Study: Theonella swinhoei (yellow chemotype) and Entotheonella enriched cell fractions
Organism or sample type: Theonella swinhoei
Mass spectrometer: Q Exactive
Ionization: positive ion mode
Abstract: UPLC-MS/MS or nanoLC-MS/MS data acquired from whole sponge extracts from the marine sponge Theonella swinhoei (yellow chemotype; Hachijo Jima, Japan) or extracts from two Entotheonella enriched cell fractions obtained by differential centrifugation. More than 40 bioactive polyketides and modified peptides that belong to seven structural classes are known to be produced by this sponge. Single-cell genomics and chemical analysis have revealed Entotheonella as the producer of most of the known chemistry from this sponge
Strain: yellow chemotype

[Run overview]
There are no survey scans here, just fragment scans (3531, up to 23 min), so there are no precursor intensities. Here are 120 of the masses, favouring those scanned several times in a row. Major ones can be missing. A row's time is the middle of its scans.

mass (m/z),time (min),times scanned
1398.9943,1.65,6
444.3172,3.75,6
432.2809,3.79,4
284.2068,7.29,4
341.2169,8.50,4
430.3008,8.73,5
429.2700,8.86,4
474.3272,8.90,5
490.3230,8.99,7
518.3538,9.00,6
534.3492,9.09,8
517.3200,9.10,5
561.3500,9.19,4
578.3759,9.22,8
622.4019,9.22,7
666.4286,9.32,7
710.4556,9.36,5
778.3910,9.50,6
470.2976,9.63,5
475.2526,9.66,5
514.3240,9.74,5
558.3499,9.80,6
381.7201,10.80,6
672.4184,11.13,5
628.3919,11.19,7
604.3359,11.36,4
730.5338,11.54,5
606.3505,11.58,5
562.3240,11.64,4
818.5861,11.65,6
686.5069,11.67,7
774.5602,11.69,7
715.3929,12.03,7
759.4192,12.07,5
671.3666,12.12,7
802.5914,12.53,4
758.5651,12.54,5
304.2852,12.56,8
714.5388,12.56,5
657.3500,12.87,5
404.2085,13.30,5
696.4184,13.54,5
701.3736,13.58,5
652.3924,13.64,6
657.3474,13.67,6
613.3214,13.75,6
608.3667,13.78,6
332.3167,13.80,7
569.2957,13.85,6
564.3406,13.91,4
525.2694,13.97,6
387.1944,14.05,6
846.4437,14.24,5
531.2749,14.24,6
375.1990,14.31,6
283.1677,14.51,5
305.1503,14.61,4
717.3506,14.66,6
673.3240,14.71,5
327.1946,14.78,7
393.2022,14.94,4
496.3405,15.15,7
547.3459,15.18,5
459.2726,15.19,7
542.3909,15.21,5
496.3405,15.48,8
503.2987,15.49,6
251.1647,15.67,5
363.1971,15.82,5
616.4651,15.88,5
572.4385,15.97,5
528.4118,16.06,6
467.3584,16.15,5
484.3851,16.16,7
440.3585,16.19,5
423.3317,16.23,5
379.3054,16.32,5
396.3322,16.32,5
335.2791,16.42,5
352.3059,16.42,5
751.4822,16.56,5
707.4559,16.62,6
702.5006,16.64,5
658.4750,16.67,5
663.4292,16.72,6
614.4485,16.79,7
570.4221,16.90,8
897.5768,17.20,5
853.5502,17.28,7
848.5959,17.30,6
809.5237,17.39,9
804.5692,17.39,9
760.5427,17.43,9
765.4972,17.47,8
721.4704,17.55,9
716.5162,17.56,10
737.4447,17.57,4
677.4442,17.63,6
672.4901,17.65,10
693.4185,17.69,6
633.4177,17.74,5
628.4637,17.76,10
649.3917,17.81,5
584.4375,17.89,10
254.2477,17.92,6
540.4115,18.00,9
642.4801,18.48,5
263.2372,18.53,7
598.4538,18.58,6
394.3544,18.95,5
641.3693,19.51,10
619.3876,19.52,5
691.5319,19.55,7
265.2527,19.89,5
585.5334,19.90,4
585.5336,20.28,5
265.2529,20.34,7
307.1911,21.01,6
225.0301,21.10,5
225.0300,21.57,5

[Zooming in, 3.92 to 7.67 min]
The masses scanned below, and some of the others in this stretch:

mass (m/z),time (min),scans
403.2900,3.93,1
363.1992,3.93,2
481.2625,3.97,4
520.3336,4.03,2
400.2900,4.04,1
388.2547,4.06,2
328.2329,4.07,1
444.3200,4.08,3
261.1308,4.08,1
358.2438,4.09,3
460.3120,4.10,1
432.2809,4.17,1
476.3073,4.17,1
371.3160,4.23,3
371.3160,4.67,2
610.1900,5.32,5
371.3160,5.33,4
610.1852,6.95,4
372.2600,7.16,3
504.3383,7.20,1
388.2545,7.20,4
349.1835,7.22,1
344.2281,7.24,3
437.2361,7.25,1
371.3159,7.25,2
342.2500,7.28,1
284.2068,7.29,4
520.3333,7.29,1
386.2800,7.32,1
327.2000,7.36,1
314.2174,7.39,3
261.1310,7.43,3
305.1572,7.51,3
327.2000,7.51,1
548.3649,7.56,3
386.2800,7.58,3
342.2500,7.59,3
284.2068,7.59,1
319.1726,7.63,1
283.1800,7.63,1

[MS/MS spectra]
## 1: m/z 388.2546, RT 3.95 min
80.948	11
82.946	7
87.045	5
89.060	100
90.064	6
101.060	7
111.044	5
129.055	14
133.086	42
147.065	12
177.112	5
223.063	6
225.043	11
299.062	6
[M+NH4]+ of C16H34O9; probably Octaethylene glycol, OCCOCCOCCOCCOCCOCCOCCOCCO or a near isomer. Estimated probability 0.80. Class: Organooxygen compounds.
Possible structures for C16H34O9 [M+NH4]+ (probability): Octaethylene glycol, OCCOCCOCCOCCOCCOCCOCCOCCO: 0.22; not listed: 0.78
Fragment ions: m/z 177.112 C8H17O4+; m/z 147.065 C6H11O4+; m/z 129.055 C6H9O3+; m/z 111.044 C6H7O2+; m/z 101.060 C5H9O2+; m/z 89.060 C4H9O2+; m/z 87.045 C4H7O2+

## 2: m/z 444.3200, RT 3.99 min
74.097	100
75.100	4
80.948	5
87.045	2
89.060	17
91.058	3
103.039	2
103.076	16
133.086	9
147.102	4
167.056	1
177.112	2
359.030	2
Best ion formula, uncertain: C20H46NO9+. Estimated probability 0.65. Class: Organooxygen compounds.
Fragment ions: m/z 103.076 C5H11O2+; m/z 89.060 C4H9O2+

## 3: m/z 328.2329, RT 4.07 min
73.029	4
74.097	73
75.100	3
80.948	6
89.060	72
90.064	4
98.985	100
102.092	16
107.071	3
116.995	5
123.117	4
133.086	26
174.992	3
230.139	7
Best ion formula, uncertain: C14H34NO7+. Estimated probability 0.64.
Fragment ions: m/z 230.139 C11H20NO4+; m/z 89.060 C4H9O2+; m/z 73.029 C3H5O2+

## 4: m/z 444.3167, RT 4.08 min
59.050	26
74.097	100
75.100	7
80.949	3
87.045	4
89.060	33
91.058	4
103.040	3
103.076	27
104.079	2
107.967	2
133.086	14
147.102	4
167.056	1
Best ion formula, uncertain: C20H46NO9+. Estimated probability 0.65. Class: Organooxygen compounds.
Fragment ions: m/z 103.076 C5H11O2+; m/z 89.060 C4H9O2+; m/z 59.050 C3H7O+

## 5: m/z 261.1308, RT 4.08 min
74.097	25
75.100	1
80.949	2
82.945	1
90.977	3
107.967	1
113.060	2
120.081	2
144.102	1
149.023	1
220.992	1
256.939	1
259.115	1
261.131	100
Not annotated.

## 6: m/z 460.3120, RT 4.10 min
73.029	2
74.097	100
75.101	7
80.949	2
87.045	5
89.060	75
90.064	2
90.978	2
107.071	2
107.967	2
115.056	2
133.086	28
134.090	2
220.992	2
Best ion formula, uncertain: C20H46NO10+. Estimated probability 0.57.
Fragment ions: m/z 89.060 C4H9O2+; m/z 87.045 C4H7O2+

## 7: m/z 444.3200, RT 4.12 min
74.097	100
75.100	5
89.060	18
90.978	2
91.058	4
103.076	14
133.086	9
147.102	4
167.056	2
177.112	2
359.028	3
Best ion formula, uncertain: C20H46NO9+. Estimated probability 0.65.
Fragment ions: m/z 103.076 C5H11O2+; m/z 89.060 C4H9O2+

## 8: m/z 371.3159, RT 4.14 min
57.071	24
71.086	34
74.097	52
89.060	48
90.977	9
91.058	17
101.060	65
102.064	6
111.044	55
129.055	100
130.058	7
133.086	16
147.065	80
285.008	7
[M+H]+ of C22H42O4, probably Di(2-ethylhexyl) adipate, CCCCC(CC)COC(=O)CCCCC(=O)OCC(CC)CCCC. Estimated probability 0.85. Class: Fatty Acyls.
Possible structures for C22H42O4 [M+H]+ (probability): Di(2-ethylhexyl) adipate, CCCCC(CC)COC(=O)CCCCC(=O)OCC(CC)CCCC: 0.85; not listed: 0.15
Fragment ions: m/z 147.065 C6H11O4+; m/z 129.055 C6H9O3+; m/z 111.044 C6H7O2+; m/z 101.060 C5H9O2+; m/z 71.086 C5H11+; m/z 57.071 C4H9+

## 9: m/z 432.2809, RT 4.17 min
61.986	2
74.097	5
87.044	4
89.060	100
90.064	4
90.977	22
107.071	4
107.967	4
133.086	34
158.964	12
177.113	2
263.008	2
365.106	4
Tentatively Nonaethylene glycol, OCCOCCOCCOCCOCCOCCOCCOCCOCCO (C18H38O10, [M+NH4]+). Estimated probability 0.53. Class: Organooxygen compounds.
Possible structures for C18H38O10 [M+NH4]+ (probability): Nonaethylene glycol, OCCOCCOCCOCCOCCOCCOCCOCCOCCO: 0.53; not listed: 0.47
Fragment ions: m/z 89.060 C4H9O2+

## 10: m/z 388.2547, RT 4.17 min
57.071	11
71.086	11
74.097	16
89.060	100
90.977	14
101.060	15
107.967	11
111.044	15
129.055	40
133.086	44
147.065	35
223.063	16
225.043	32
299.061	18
[M+NH4]+ of C16H34O9; probably Octaethylene glycol, OCCOCCOCCOCCOCCOCCOCCOCCO or a near isomer. Estimated probability 0.78. Class: Organooxygen compounds.
Possible structures for C16H34O9 [M+NH4]+ (probability): Octaethylene glycol, OCCOCCOCCOCCOCCOCCOCCOCCO: 0.21; not listed: 0.79
Fragment ions: m/z 147.065 C6H11O4+; m/z 129.055 C6H9O3+; m/z 111.044 C6H7O2+; m/z 101.060 C5H9O2+; m/z 89.060 C4H9O2+; m/z 71.086 C5H11+; m/z 57.071 C4H9+

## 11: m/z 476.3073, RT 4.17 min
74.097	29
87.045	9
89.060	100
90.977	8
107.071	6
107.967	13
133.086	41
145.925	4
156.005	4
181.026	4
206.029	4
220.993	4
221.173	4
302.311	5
Composition C20H46NO11+; not identified further. Estimated probability 0.94. Class: Organooxygen compounds.
Fragment ions: m/z 107.071 C4H11O3+; m/z 89.060 C4H9O2+; m/z 87.045 C4H7O2+

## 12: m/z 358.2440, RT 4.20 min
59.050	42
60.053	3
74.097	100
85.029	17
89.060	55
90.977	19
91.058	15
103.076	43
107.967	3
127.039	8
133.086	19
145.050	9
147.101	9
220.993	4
Low-mass fragments fit 103.076 C5H11O2+, 89.060 C4H9O2+, 85.029 C4H5O2+, 74.097 C4H12N+, 59.050 C3H7O+. Possible markers: 89.060 (polyethylene glycol unit).

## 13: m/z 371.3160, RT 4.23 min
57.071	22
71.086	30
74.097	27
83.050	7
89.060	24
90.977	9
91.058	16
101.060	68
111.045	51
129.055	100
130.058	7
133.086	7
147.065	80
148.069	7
[M+H]+ of C22H42O4, probably Di(2-ethylhexyl) adipate, CCCCC(CC)COC(=O)CCCCC(=O)OCC(CC)CCCC. Estimated probability 0.87. Class: Fatty Acyls.
Possible structures for C22H42O4 [M+H]+ (probability): Di(2-ethylhexyl) adipate, CCCCC(CC)COC(=O)CCCCC(=O)OCC(CC)CCCC: 0.87; not listed: 0.13
Fragment ions: m/z 147.065 C6H11O4+; m/z 129.055 C6H9O3+; m/z 111.045 C6H7O2+; m/z 101.060 C5H9O2+; m/z 83.050 C5H7O+; m/z 71.086 C5H11+; m/z 57.071 C4H9+

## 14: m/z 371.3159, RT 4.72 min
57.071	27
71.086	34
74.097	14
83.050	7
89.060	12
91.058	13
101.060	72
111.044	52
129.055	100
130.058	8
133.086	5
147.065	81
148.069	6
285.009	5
[M+H]+ of C22H42O4, probably Di(2-ethylhexyl) adipate, CCCCC(CC)COC(=O)CCCCC(=O)OCC(CC)CCCC. Estimated probability 0.88.
Possible structures for C22H42O4 [M+H]+ (probability): Di(2-ethylhexyl) adipate, CCCCC(CC)COC(=O)CCCCC(=O)OCC(CC)CCCC: 0.88; not listed: 0.12
Fragment ions: m/z 147.065 C6H11O4+; m/z 129.055 C6H9O3+; m/z 111.044 C6H7O2+; m/z 101.060 C5H9O2+; m/z 83.050 C5H7O+; m/z 71.086 C5H11+; m/z 57.071 C4H9+

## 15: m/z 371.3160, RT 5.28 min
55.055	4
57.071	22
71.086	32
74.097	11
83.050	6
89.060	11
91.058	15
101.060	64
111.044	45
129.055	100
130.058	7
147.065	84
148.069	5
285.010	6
[M+H]+ of C22H42O4, probably Di(2-ethylhexyl) adipate, CCCCC(CC)COC(=O)CCCCC(=O)OCC(CC)CCCC. Estimated probability 0.88.
Possible structures for C22H42O4 [M+H]+ (probability): Di(2-ethylhexyl) adipate, CCCCC(CC)COC(=O)CCCCC(=O)OCC(CC)CCCC: 0.88; not listed: 0.12
Fragment ions: m/z 147.065 C6H11O4+; m/z 129.055 C6H9O3+; m/z 111.044 C6H7O2+; m/z 101.060 C5H9O2+; m/z 83.050 C5H7O+; m/z 71.086 C5H11+; m/z 57.071 C4H9+; m/z 55.055 C4H7+

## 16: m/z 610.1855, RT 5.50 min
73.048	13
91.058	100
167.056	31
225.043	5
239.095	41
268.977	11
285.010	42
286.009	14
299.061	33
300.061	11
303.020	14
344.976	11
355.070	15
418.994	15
Likely siloxane background ion. Estimated probability 0.95.

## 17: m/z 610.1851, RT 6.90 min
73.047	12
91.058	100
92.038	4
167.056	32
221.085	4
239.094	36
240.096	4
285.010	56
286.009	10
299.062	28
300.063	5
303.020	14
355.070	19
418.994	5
Likely siloxane background ion. Estimated probability 0.95.

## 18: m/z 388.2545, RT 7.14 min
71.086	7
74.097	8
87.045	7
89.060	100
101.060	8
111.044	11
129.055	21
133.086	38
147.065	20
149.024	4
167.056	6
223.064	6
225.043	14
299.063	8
[M+NH4]+ of C16H34O9; probably Octaethylene glycol, OCCOCCOCCOCCOCCOCCOCCOCCO or a near isomer. Estimated probability 0.80. Class: Organooxygen compounds.
Possible structures for C16H34O9 [M+NH4]+ (probability): Octaethylene glycol, OCCOCCOCCOCCOCCOCCOCCOCCO: 0.28; not listed: 0.72
Fragment ions: m/z 167.056 C5H11O6+; m/z 149.024 C8H5O3+; m/z 147.065 C6H11O4+; m/z 129.055 C6H9O3+; m/z 111.044 C6H7O2+; m/z 101.060 C5H9O2+; m/z 89.060 C4H9O2+; m/z 87.045 C4H7O2+; m/z 71.086 C5H11+

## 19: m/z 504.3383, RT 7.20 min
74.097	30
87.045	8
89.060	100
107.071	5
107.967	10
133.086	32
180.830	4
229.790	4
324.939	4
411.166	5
Composition C22H50NO11+; not identified further. Estimated probability 0.99. Class: Organooxygen compounds.
Fragment ions: m/z 107.071 C4H11O3+; m/z 89.060 C4H9O2+; m/z 87.045 C4H7O2+

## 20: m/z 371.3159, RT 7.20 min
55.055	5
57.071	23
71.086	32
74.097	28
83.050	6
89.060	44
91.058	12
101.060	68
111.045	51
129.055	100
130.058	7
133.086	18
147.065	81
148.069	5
[M+H]+ of C22H42O4, probably Di(2-ethylhexyl) adipate, CCCCC(CC)COC(=O)CCCCC(=O)OCC(CC)CCCC. Estimated probability 0.87.
Possible structures for C22H42O4 [M+H]+ (probability): Di(2-ethylhexyl) adipate, CCCCC(CC)COC(=O)CCCCC(=O)OCC(CC)CCCC: 0.87; not listed: 0.13
Fragment ions: m/z 147.065 C6H11O4+; m/z 129.055 C6H9O3+; m/z 111.045 C6H7O2+; m/z 101.060 C5H9O2+; m/z 83.050 C5H7O+; m/z 71.086 C5H11+; m/z 57.071 C4H9+; m/z 55.055 C4H7+

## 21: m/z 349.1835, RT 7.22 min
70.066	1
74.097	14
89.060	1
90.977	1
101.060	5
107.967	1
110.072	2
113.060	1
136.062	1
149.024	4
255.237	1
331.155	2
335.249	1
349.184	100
Composition C14H30NaO8+; not identified further. This ion alone may not settle the call.

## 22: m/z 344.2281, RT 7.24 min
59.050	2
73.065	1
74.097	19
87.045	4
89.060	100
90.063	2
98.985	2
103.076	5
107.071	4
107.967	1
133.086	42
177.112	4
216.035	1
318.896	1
[M+NH4]+ of C14H30O8: heptaethylene glycol, OCCOCCOCCOCCOCCOCCOCCO, or an isomer much like it. Estimated probability 0.94. Class: Organooxygen compounds.
Possible structures for C14H30O8 [M+NH4]+ (probability): heptaethylene glycol, OCCOCCOCCOCCOCCOCCOCCO: 0.46; not listed: 0.54
Fragment ions: m/z 177.112 C8H17O4+; m/z 107.071 C4H11O3+; m/z 103.076 C5H11O2+; m/z 89.060 C4H9O2+; m/z 87.045 C4H7O2+

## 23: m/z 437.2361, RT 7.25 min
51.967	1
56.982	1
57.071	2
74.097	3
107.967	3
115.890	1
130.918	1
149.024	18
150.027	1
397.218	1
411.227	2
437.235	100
Low-mass fragments fit 74.097 C4H12N+, 57.071 C4H9+.

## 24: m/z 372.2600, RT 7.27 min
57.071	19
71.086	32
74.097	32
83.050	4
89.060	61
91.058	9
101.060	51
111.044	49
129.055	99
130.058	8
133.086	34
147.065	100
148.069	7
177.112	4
Low-mass fragments fit 101.060 C5H9O2+, 89.060 C4H9O2+, 74.097 C4H12N+, 71.086 C5H11+, 57.071 C4H9+. Possible markers: 89.060 (polyethylene glycol unit).

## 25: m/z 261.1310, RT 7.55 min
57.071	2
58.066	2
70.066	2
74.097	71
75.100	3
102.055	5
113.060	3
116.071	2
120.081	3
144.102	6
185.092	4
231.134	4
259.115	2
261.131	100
Low-mass fragments fit 102.055 C4H8NO2+, 74.097 C4H12N+.

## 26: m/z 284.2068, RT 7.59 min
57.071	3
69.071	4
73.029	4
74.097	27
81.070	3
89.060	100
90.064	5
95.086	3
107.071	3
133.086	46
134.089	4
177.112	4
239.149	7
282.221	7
Best ion formula, uncertain: C12H30NO6+. Estimated probability 0.51.
Fragment ions: m/z 239.149 C10H23O6+ loss of C2H7N; m/z 89.060 C4H9O2+

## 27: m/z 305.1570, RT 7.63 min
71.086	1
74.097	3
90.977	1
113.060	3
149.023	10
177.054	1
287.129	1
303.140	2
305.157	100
Best ion formula, uncertain: C12H26NaO7+. This ion alone may not settle the call.

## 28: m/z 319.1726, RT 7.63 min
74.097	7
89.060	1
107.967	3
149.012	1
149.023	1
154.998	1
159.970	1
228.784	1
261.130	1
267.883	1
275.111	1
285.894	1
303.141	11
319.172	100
Composition C13H28NaO7+; not identified further. This ion alone may not settle the call.

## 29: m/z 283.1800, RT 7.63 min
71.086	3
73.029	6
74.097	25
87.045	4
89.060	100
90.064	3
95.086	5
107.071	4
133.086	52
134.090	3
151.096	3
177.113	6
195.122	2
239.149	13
Low-mass fragments fit 89.060 C4H9O2+, 74.097 C4H12N+, 73.029 C3H5O2+. Possible markers: 89.060 (polyethylene glycol unit). Tentative formulas, best first: C10H27N4O3S+, score 0.14.

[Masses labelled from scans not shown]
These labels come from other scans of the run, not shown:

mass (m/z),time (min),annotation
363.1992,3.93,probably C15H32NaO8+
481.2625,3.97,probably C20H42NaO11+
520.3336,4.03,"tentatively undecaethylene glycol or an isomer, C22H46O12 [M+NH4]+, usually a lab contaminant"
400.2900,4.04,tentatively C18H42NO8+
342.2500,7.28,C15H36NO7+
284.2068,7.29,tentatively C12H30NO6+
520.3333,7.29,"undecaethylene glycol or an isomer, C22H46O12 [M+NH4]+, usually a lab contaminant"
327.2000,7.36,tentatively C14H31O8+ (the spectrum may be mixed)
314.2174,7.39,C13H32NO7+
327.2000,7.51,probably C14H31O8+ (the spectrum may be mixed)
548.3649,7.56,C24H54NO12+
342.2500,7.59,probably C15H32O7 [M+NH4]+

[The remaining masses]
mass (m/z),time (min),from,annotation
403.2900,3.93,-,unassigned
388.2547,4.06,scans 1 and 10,"likely Octaethylene glycol or an isomer, C16H34O9 [M+NH4]+, usually a lab contaminant"
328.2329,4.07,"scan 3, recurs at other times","tentatively C14H34NO7+ (perhaps background, or a peak's tail)"
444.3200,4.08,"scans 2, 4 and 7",tentatively C20H46NO9+
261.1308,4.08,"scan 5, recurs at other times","unassigned (perhaps background, or a peak's tail)"
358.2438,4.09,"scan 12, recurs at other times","unassigned (perhaps background, or a peak's tail)"
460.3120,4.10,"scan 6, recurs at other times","tentatively C20H46NO10+ (perhaps background, or a peak's tail)"
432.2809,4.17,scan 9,"tentatively Nonaethylene glycol, C18H38O10 [M+NH4]+, usually a lab contaminant"
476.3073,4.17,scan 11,"C20H46NO11+, in a PEG-type series, so probably a contaminant"
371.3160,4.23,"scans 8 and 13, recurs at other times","likely Di(2-ethylhexyl) adipate, C22H42O4 [M+H]+, usually a lab contaminant (perhaps background, or a peak's tail)"
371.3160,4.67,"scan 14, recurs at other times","likely Di(2-ethylhexyl) adipate, C22H42O4 [M+H]+, usually a lab contaminant (perhaps background, or a peak's tail)"
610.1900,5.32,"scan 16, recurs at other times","probably a siloxane background ion (perhaps background, or a peak's tail)"
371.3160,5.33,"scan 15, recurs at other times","likely Di(2-ethylhexyl) adipate, C22H42O4 [M+H]+, usually a lab contaminant (perhaps background, or a peak's tail)"
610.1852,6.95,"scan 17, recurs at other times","probably a siloxane background ion (perhaps background, or a peak's tail)"
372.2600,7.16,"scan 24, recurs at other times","unassigned (perhaps background, or a peak's tail)"
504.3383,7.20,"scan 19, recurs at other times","C22H50NO11+ (perhaps background, or a peak's tail)"
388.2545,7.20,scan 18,"likely Octaethylene glycol or an isomer, C16H34O9 [M+NH4]+, usually a lab contaminant"
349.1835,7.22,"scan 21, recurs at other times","probably C14H30NaO8+ (perhaps background, or a peak's tail)"
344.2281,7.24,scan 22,"heptaethylene glycol or an isomer, C14H30O8 [M+NH4]+, usually a lab contaminant"
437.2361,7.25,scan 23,unassigned
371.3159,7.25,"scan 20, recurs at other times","likely Di(2-ethylhexyl) adipate, C22H42O4 [M+H]+, usually a lab contaminant (perhaps background, or a peak's tail)"
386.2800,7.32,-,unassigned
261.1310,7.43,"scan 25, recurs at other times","unassigned (perhaps background, or a peak's tail)"
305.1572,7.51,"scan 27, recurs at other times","tentatively C12H26NaO7+ (perhaps background, or a peak's tail)"
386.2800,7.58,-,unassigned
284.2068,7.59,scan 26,tentatively C12H30NO6+
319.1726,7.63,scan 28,probably C13H28NaO7+
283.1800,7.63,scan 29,unassigned